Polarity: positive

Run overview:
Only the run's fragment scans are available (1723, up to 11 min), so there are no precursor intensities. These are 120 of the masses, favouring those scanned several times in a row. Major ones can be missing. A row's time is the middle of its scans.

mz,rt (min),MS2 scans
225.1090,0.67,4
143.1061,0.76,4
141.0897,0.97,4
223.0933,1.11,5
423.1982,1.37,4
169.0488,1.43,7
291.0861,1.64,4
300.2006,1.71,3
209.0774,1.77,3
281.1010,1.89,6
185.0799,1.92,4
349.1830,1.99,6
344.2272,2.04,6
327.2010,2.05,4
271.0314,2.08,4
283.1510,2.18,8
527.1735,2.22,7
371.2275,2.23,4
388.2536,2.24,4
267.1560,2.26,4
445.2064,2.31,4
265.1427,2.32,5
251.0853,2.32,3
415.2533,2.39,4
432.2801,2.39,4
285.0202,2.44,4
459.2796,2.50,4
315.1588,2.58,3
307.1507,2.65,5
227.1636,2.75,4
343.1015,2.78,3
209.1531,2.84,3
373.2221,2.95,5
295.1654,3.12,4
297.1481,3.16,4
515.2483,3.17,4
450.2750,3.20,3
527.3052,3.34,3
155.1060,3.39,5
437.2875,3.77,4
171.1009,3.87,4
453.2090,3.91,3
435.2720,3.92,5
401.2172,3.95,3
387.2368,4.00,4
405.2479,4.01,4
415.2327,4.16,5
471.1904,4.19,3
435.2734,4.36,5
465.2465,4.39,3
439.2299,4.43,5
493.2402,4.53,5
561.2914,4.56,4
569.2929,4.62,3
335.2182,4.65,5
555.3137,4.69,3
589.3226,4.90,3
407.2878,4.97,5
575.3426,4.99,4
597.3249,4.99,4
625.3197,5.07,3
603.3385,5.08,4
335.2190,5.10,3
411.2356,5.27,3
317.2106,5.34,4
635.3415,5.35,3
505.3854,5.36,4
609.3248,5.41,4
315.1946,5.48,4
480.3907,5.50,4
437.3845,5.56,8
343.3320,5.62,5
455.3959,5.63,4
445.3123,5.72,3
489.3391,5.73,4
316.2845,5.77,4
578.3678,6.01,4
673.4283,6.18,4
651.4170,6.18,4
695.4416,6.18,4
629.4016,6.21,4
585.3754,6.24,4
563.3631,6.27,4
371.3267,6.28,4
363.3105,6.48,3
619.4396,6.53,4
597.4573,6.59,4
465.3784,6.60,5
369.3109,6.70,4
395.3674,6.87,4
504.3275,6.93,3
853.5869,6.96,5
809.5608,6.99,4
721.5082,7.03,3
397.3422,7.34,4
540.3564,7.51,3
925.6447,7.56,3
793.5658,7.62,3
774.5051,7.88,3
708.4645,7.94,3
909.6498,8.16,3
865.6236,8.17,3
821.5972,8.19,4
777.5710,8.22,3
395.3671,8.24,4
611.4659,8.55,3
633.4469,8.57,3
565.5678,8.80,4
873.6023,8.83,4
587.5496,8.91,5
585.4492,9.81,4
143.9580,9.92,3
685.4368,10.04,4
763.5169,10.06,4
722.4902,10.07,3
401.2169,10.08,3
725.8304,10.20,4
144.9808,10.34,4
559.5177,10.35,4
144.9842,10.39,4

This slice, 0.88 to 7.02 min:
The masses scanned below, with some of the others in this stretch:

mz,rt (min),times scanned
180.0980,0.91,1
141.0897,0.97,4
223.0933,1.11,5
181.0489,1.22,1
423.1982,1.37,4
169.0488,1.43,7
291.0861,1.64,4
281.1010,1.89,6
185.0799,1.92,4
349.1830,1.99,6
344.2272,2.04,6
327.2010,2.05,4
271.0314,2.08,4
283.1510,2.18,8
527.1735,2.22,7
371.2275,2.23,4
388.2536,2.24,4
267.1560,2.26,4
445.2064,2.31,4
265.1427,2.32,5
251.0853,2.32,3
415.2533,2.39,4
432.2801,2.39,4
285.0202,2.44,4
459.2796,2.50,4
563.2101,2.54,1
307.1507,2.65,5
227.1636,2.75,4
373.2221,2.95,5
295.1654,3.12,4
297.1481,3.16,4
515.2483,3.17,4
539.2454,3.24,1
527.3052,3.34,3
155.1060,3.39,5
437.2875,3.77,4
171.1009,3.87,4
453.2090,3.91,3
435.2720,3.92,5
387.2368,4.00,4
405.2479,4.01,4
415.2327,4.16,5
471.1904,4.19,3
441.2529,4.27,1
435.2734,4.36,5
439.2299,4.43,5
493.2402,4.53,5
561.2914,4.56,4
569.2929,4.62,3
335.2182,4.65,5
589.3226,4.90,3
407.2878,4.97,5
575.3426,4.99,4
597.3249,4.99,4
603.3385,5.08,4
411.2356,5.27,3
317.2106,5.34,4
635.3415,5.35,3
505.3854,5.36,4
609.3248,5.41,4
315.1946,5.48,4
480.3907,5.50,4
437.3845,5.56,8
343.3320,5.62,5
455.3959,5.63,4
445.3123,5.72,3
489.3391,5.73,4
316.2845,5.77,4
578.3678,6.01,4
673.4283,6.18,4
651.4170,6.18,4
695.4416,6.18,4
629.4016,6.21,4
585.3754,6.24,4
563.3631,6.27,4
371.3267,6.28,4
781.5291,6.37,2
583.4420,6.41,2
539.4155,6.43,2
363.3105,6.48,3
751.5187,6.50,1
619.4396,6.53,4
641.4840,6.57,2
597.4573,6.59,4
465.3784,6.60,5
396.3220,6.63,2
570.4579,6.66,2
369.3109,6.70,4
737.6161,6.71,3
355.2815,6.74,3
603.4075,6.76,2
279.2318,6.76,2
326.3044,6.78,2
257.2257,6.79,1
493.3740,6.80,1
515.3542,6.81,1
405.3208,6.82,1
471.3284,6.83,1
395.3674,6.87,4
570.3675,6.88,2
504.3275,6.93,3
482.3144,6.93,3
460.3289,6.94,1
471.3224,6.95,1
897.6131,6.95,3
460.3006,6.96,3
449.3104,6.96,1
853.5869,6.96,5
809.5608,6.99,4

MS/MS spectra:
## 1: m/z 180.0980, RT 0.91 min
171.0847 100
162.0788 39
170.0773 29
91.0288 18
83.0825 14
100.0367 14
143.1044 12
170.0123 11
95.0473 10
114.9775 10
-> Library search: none. Formula: undetermined.

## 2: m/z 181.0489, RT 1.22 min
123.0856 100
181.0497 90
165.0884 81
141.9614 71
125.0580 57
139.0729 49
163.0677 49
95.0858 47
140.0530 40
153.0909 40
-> Best ion formula, uncertain: C9H9O4+. Possibly formed in the source.

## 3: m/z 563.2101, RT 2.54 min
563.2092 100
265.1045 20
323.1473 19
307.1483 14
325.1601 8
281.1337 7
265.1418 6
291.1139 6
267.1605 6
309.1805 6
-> Best ion formula, uncertain: C28H35O12+. This scan alone may not settle the call.

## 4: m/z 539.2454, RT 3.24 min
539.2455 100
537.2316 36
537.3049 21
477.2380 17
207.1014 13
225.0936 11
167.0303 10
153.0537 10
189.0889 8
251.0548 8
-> Composition C25H40NaO11+; not identified further. Another ion of the same compound would help confirm this.

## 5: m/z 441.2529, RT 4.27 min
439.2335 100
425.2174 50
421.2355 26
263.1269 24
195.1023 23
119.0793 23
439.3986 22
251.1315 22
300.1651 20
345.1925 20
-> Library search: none. Formula: undetermined.

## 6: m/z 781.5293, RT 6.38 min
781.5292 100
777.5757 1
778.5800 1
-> Best ion formula, uncertain: C38H78NaO14+. Another ion of the same compound would help confirm this.

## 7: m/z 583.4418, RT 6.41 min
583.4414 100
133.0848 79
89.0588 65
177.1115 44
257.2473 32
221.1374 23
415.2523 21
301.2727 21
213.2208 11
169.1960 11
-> Tentatively Polidocanol, CCCCCCCCCCCCOCCOCCOCCOCCOCCOCCOCCOCCOCCO or a related isomer (C30H62O10, [M+H]+). Estimated probability 0.58.
Peak formulas, by exact mass: 89.0588: C4H9O2+; 133.0848: C6H13O3+; 177.1115: C8H17O4+; 213.2208: C14H29O+; 221.1374: C10H21O5+; 257.2473: C16H33O2+; 301.2727: C18H37O3+; 415.2523: C18H39O10+; 583.4414: C30H63O10+ (precursor)

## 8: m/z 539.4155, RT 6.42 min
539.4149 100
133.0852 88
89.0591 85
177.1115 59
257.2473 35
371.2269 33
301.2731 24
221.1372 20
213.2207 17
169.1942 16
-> Tentatively Octaethylene glycol monododecyl ether, CCCCCCCCCCCCOCCOCCOCCOCCOCCOCCOCCOCCO or a related isomer (C28H58O9, [M+H]+). Estimated probability 0.51. Class: Organooxygen compounds.
Peak formulas, by exact mass: 89.0591: C4H9O2+; 133.0852: C6H13O3+; 169.1942: C12H25+; 177.1115: C8H17O4+; 213.2207: C14H29O+; 221.1372: C10H21O5+; 257.2473: C16H33O2+; 301.2731: C18H37O3+; 371.2269: C16H35O9+; 539.4149: C28H59O9+ (precursor)

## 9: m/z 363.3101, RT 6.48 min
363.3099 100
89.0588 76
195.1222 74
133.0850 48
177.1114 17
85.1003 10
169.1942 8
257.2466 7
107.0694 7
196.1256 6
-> Tentatively 3,6,9,12-Tetraoxatetracosan-1-ol, CCCCCCCCCCCCOCCOCCOCCOCCO or a related isomer (C20H42O5, [M+H]+). Estimated probability 0.58. Class: Organooxygen compounds.
Peak formulas, by exact mass: 85.1003: C6H13+; 107.0694: C4H11O3+; 169.1942: C12H25+; 195.1222: C8H19O5+; 257.2466: C16H33O2+; 363.3099: C20H43O5+ (precursor)
Ranked candidates for C20H42O5 [M+H]+: 3,6,9,12-Tetraoxatetracosan-1-ol, CCCCCCCCCCCCOCCOCCOCCOCCO, p=41%; other, p=59%

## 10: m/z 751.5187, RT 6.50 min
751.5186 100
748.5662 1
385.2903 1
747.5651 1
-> Composition C37H76NaO13+; not identified further. Another ion of the same compound would help confirm this.

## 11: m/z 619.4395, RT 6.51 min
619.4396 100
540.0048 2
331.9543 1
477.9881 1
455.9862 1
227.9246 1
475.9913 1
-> Best ion formula, uncertain: C31H64NaO10+. Another ion of the same compound would help confirm this.

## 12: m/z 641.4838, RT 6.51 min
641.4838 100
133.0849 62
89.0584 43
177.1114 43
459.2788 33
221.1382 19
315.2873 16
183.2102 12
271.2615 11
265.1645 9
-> Tentatively C13-Alcohol-10-ethoxylate, CCCCCCCCCCCCCOCCOCCOCCOCCOCCOCCOCCOCCOCCOCCO or a related isomer (C33H68O11, [M+H]+). Estimated probability 0.51. Class: Organooxygen compounds.
Peak formulas, by exact mass: 133.0849: C6H13O3+; 177.1114: C8H17O4+; 183.2102: C13H27+; 221.1382: C10H21O5+; 265.1645: C12H25O6+; 271.2615: C17H35O2+; 459.2788: C20H43O11+; 641.4838: C33H69O11+ (precursor)
Ranked candidates for C33H68O11 [M+H]+: C13-Alcohol-10-ethoxylate, CCCCCCCCCCCCCOCCOCCOCCOCCOCCOCCOCCOCCOCCOCCO, p=34%; CC(C)CCCCCCCCCCOCCOCCOCCOCCOCCOCCOCCOCCOCCOCCO, p=3%; other, p=63%

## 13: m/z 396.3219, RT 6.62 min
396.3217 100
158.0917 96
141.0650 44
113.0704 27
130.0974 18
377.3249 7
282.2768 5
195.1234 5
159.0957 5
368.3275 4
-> Best ion formula, uncertain: C22H42N3O3+. Estimated probability 0.74. Class: Carboxylic acids and derivatives.
Peak formulas, by exact mass: 113.0704: C5H9N2O+; 130.0974: C5H12N3O+; 141.0650: C6H9N2O2+; 158.0917: C6H12N3O2+; 368.3275: C21H42N3O2+ loss of CO; 396.3217: C22H42N3O3+ (precursor)

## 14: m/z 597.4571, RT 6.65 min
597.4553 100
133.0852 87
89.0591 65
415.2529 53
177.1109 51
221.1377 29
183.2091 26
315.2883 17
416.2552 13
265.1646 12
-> Likely formula C31H64O10 ([M+H]+, ion C31H65O10+). Estimated probability 0.85. Class: Organooxygen compounds.
Peak formulas, by exact mass: 89.0591: C4H9O2+; 133.0852: C6H13O3+; 177.1109: C8H17O4+; 221.1377: C10H21O5+; 265.1646: C12H25O6+; 315.2883: C19H39O3+; 415.2529: C18H39O10+; 597.4553: C31H65O10+ (precursor)
Ranked candidates for C31H64O10 [M+H]+: CCCCCCCCCCCCCOCCOCCOCCOCCOCCOCCOCCOCCOCCO, p=35%; CCCCCCCCCCC(C)COCCOCCOCCOCCOCCOCCOCCOCCOCCO, p=4%; CC(C)CCCCCCCCCCOCCOCCOCCOCCOCCOCCOCCOCCOCCO, p=4%; CCCCCCCC(CCCCC)OCCOCCOCCOCCOCCOCCOCCOCCOCCO, p=3%; other, p=54%

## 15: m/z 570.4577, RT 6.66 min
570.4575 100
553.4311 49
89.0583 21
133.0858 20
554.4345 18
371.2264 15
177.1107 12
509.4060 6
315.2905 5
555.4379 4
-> Composition C29H64NO9+; not identified further. This scan alone may not settle the call. Estimated probability 0.96.
Peak formulas, by exact mass: 133.0858: C6H13O3+; 371.2264: C16H35O9+; 509.4060: C27H57O8+ loss of C2H7NO; 553.4311: C29H61O9+ loss of NH3; 570.4575: C29H64NO9+ (precursor)
Ranked candidates for C29H60O9 [M+NH4]+: CCCCCCCCCCCCCOCCOCCOCCOCCOCCOCCOCCOCCO, p=19%; other, p=81%

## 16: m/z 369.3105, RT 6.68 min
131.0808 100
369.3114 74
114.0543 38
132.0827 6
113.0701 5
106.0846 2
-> Likely formula C21H40N2O3 ([M+H]+, ion C21H41N2O3+). Estimated probability 0.79.
Peak formulas, by exact mass: 113.0701: C5H9N2O+; 114.0543: C5H8NO2+; 131.0808: C5H11N2O2+; 369.3114: C21H41N2O3+ (precursor)
Ranked candidates for C21H40N2O3 [M+H]+: CCCCCCCCCCCCCCCC(=O)NCCN1CCOC1=O (in silico), p=19%; other, p=81%

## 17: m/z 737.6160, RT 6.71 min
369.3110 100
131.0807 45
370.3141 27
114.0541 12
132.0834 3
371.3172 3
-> Comes out with scan 16, and the two masses fit one molecule, C21H40N2O3, as [M+H]+ there and [2M+H]+ here. That would make the ion C42H81N4O6+.
Peak formulas, by exact mass: 114.0541: C5H8NO2+; 131.0807: C5H11N2O2+; 369.3110: C21H41N2O3+

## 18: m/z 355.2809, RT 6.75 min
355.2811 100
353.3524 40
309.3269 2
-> Best ion formula, uncertain: C19H40NaO4+. Another ion of the same compound would help confirm this.

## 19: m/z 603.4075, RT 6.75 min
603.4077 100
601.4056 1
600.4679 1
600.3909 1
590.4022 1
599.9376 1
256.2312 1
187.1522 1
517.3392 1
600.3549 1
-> Best ion formula, uncertain: C30H60NaO10+. Another ion of the same compound would help confirm this.

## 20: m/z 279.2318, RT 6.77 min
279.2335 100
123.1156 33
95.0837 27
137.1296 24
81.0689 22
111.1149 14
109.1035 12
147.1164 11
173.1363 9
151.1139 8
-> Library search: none. Formula: undetermined. Low-mass fragments fit 147.1164 C11H15+.

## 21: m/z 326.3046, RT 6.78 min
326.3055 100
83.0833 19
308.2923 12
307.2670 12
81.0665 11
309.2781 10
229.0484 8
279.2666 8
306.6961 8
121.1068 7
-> Best ion formula, uncertain: C20H40NO2+.

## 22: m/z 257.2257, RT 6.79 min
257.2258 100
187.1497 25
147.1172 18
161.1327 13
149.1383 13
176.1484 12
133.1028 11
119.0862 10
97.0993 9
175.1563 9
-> Composition C19H29+; not identified further. This scan alone may not settle the call.

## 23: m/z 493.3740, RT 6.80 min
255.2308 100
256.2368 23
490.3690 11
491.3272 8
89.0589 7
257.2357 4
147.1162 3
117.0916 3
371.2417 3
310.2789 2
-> Best ion formula, uncertain: C26H53O8+. This scan alone may not settle the call. Estimated probability 0.78.
Peak formulas, by exact mass: 89.0589: C4H9O2+; 255.2308: C16H31O2+
Ranked candidates for C26H52O8 [M+H]+: CCCCCCCCCCCCCC(=O)OCCOCCOCCOCCOCCOCCO, p=15%; other, p=85%

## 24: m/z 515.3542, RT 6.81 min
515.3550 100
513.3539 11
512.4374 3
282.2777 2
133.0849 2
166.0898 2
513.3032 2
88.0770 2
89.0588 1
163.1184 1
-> Best ion formula, uncertain: C26H52NaO8+. This scan alone may not settle the call.

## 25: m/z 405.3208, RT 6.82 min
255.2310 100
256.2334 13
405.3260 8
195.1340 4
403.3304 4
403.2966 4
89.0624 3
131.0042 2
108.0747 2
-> Likely formula C22H44O6 ([M+H]+, ion C22H45O6+). Estimated probability 0.83.
Peak formulas, by exact mass: 255.2310: C16H31O2+
Ranked candidates for C22H44O6 [M+H]+: 2-[2-[2-(2-hydroxyethoxy)ethoxy]ethoxy]ethyl tetradecanoate, CCCCCCCCCCCCCC(=O)OCCOCCOCCOCCO, p=43%; CCCCC1CCC(CCCOCCOCCOCCOCCOCCO)C1, p=8%; other, p=49%

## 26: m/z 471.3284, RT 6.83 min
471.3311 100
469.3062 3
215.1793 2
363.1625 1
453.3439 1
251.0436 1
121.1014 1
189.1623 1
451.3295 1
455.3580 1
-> Composition C24H48NaO7+; not identified further. Another ion of the same compound would help confirm this.

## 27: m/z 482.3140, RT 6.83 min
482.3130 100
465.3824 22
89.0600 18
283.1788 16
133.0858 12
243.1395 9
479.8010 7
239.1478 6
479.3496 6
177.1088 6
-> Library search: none. Formula: undetermined. Low-mass fragments fit 133.0858 C6H13O3+, 89.0600 C4H9O2+.

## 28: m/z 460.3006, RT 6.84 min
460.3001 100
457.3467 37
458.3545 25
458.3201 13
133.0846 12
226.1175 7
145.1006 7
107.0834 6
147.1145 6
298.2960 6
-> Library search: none. Formula: undetermined. Low-mass fragments fit 145.1006 C11H13+.

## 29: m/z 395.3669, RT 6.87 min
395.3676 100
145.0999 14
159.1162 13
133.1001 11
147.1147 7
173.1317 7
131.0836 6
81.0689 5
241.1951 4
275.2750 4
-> Best ion formula, uncertain: C29H47+. Estimated probability 0.86. Class: Steroids and steroid derivatives. This scan alone may not settle the call.
Peak formulas, by exact mass: 81.0689: C6H9+; 133.1001: C10H13+; 145.0999: C11H13+; 159.1162: C12H15+; 173.1317: C13H17+; 241.1951: C18H25+; 395.3676: C29H47+ (precursor)
Ranked candidates: Ikshusterol, CCC(CCC(C)C1CCC2C3C(O)C=C4CC(O)CCC4(C)C3CCC12C)C(C)C as [M+H-2H2O]+, p=15%; Stigmast-4-ene-3,6-diol, CCC(CCC(C)C1CCC2C3CC(O)C4=CC(O)CCC4(C)C3CCC12C)C(C)C as [M+H-2H2O]+, p=4%; CCC(CCC(C)C1CCC2C3C=CC4=CC=CCC4(C)C3CCC12C)C(C)C as [M+H]+, p=3%; other, p=78%

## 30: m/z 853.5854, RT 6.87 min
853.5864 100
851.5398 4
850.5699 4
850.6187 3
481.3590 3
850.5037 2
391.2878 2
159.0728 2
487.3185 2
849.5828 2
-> Best ion formula, uncertain: C42H86NaO15+. Another ion of the same compound would help confirm this.

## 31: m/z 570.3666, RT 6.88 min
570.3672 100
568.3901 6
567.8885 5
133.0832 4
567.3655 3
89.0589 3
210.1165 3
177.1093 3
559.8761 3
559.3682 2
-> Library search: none. Formula: undetermined. Low-mass fragments fit 89.0589 C4H9O2+.

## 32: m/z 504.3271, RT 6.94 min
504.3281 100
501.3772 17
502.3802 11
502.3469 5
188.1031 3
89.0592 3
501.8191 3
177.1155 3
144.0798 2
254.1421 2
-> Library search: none. Formula: undetermined. Low-mass fragments fit 144.0798 C10H10N+, 89.0592 C4H9O2+.

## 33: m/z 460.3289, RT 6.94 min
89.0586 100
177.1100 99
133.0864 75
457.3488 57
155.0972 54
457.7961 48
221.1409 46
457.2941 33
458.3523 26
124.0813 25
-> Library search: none. Formula: undetermined. Low-mass fragments fit 133.0864 C6H13O3+.

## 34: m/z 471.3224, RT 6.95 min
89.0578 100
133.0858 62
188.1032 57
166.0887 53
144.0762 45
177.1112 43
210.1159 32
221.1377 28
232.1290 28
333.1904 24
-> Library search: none. Formula: undetermined. Low-mass fragments fit 144.0762 C5H10N3O2+, 133.0858 C6H13O3+.

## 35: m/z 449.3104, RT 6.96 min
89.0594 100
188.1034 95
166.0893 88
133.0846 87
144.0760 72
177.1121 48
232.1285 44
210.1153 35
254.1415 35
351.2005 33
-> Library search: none. Formula: undetermined. Low-mass fragments fit 144.0760 C5H10N3O2+, 89.0594 C4H9O2+.

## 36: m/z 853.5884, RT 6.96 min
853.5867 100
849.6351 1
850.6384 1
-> Best ion formula, uncertain: C42H86NaO15+. Another ion of the same compound would help confirm this.

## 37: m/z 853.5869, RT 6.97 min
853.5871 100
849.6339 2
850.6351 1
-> Best ion formula, uncertain: C42H86NaO15+. Another ion of the same compound would help confirm this.

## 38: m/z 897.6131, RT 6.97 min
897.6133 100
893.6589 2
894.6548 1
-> Best ion formula, uncertain: C44H90NaO16+. Another ion of the same compound would help confirm this.

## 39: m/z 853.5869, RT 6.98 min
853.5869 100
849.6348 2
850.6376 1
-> Best ion formula, uncertain: C42H86NaO15+. Another ion of the same compound would help confirm this.

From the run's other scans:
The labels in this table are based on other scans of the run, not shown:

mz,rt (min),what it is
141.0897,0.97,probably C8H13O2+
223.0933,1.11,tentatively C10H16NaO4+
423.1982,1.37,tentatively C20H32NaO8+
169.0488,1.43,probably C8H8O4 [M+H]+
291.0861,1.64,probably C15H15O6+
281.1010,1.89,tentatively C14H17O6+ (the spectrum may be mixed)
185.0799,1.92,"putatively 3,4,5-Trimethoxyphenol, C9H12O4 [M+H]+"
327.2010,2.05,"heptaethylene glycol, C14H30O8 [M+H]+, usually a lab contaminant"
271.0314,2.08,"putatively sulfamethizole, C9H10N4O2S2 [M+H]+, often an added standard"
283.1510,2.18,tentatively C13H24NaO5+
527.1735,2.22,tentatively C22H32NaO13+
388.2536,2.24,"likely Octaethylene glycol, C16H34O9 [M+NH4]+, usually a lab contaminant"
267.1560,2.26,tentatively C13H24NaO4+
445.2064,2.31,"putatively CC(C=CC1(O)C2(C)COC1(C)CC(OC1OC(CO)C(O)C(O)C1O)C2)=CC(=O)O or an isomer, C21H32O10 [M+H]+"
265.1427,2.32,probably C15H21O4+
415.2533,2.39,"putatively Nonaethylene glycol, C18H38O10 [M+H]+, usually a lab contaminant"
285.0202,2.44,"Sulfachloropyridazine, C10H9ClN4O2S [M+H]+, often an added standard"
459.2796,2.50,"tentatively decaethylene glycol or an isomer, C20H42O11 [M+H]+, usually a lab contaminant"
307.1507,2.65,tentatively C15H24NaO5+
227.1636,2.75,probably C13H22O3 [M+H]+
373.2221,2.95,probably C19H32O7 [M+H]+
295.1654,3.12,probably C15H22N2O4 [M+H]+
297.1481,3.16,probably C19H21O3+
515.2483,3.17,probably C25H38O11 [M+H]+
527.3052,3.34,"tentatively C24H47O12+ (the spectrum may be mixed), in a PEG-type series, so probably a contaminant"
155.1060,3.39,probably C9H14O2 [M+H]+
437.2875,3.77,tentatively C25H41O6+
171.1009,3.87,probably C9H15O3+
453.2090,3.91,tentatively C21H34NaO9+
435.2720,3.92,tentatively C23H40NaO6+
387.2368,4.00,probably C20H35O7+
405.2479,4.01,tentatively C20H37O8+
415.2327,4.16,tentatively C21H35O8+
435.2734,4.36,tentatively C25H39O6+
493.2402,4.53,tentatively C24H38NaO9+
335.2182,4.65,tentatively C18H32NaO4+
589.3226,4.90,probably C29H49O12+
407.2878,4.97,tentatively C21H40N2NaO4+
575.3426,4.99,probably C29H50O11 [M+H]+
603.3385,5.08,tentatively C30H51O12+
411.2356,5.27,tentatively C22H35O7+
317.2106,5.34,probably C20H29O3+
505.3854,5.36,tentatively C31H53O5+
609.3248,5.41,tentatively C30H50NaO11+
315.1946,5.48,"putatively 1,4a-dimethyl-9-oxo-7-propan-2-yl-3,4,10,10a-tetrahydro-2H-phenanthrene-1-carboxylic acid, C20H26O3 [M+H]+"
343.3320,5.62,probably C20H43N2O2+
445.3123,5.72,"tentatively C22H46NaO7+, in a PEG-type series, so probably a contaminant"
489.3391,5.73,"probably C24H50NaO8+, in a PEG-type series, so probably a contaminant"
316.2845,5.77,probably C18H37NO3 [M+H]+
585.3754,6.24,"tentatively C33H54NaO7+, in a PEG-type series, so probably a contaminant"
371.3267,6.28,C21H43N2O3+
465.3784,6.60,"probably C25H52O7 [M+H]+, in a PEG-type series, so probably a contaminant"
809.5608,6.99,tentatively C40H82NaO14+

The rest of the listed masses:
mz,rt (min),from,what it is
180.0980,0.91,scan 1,unknown
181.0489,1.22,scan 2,tentatively C9H9O4+
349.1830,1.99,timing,"probably [M+Na]+ of the molecule that gives 327.2010 (heptaethylene glycol), usually a lab contaminant"
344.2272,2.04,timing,"probably [M+NH4]+ of the molecule that gives 327.2010 (heptaethylene glycol), usually a lab contaminant"
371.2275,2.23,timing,"probably [M+H]+ of the molecule that gives 388.2536 (likely Octaethylene glycol), usually a lab contaminant"
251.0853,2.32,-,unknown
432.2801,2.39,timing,"probably [M+NH4]+ of the molecule that gives 415.2533 (putatively Nonaethylene glycol), usually a lab contaminant"
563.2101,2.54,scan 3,tentatively C28H35O12+
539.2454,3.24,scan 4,probably C25H40NaO11+
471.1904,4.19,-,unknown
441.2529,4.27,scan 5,unknown
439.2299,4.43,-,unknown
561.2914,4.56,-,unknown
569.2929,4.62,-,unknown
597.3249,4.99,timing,probably [M+Na]+ of the molecule that gives 575.3426 (C29H50O11)
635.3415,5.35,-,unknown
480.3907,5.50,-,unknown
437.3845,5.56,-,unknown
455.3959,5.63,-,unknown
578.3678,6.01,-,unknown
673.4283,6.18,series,"probably an ethoxylated polymer, in a series 44.026 Da apart in neutral mass"
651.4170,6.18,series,"probably an ethoxylated polymer, in a series 44.026 Da apart in neutral mass"
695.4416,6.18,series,"probably an ethoxylated polymer, in a series 44.026 Da apart in neutral mass"
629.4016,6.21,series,"probably an ethoxylated polymer, in a series 44.026 Da apart in neutral mass"
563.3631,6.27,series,"probably an ethoxylated polymer, in a series 44.026 Da apart in neutral mass"
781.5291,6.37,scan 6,"tentatively C38H78NaO14+, in a PEG-type series, so probably a contaminant"
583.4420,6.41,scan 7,"tentatively Polidocanol or an isomer, C30H62O10 [M+H]+, usually a lab contaminant"
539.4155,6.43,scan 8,"tentatively Octaethylene glycol monododecyl ether or an isomer, C28H58O9 [M+H]+, usually a lab contaminant"
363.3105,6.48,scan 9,"tentatively 3,6,9,12-Tetraoxatetracosan-1-ol or an isomer, C20H42O5 [M+H]+, usually a lab contaminant"
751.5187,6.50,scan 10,probably C37H76NaO13+
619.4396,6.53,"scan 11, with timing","probably [M+Na]+ of the molecule that gives 597.4573 (C31H64O10), in a PEG-type series, so probably a contaminant"
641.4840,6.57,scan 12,"tentatively C13-Alcohol-10-ethoxylate or an isomer, C33H68O11 [M+H]+, usually a lab contaminant"
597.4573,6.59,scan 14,"probably C31H64O10 [M+H]+, in a PEG-type series, so probably a contaminant"
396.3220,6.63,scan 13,tentatively C22H42N3O3+
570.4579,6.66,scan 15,probably C29H64NO9+
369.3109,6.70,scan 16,probably C21H40N2O3 [M+H]+
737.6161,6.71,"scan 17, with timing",probably [2M+H]+ of the molecule that gives 369.3109 (C21H40N2O3)
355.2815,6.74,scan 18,tentatively C19H40NaO4+
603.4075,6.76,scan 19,tentatively C30H60NaO10+
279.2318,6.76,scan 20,unknown
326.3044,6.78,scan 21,tentatively C20H40NO2+
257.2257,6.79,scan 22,probably C19H29+
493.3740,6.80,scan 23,tentatively C26H53O8+
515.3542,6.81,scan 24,tentatively C26H52NaO8+
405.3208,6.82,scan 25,probably C22H44O6 [M+H]+
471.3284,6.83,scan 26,probably C24H48NaO7+
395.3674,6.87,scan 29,tentatively C29H47+
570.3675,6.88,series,"probably an ethoxylated polymer, in a series 44.026 Da apart in neutral mass"
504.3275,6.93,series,"probably an ethoxylated polymer, in a series 44.026 Da apart in neutral mass"
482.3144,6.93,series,"probably an ethoxylated polymer, in a series 44.026 Da apart in neutral mass"
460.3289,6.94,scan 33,unknown
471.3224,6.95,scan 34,unknown
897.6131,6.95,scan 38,tentatively C44H90NaO16+
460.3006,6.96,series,"probably an ethoxylated polymer, in a series 44.026 Da apart in neutral mass"
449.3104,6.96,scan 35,unknown
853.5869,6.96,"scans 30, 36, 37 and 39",tentatively C42H86NaO15+

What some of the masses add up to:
- At 2.05 min, 3 masses probably come from one molecule, heptaethylene glycol (C14H30O8), usually a lab contaminant: 327.2010 [M+H]+, 349.1830 [M+Na]+ and 344.2272 [M+NH4]+.
- At 2.24 min, 2 masses probably come from one molecule, likely Octaethylene glycol (C16H34O9), usually a lab contaminant: 388.2536 [M+NH4]+ and 371.2275 [M+H]+.
- At 2.39 min, 2 masses probably come from one molecule, putatively Nonaethylene glycol (C18H38O10), usually a lab contaminant: 415.2533 [M+H]+ and 432.2801 [M+NH4]+.
- At 4.99 min, 2 masses probably come from one molecule, C29H50O11: 575.3426 [M+H]+ and 597.3249 [M+Na]+.
- At 6.59 min, 2 masses probably come from one molecule, C31H64O10, in a PEG-type series, so probably a contaminant: 597.4573 [M+H]+ and 619.4396 [M+Na]+.
- At 6.70 min, 2 masses probably come from one molecule, C21H40N2O3: 369.3109 [M+H]+ and 737.6161 [2M+H]+.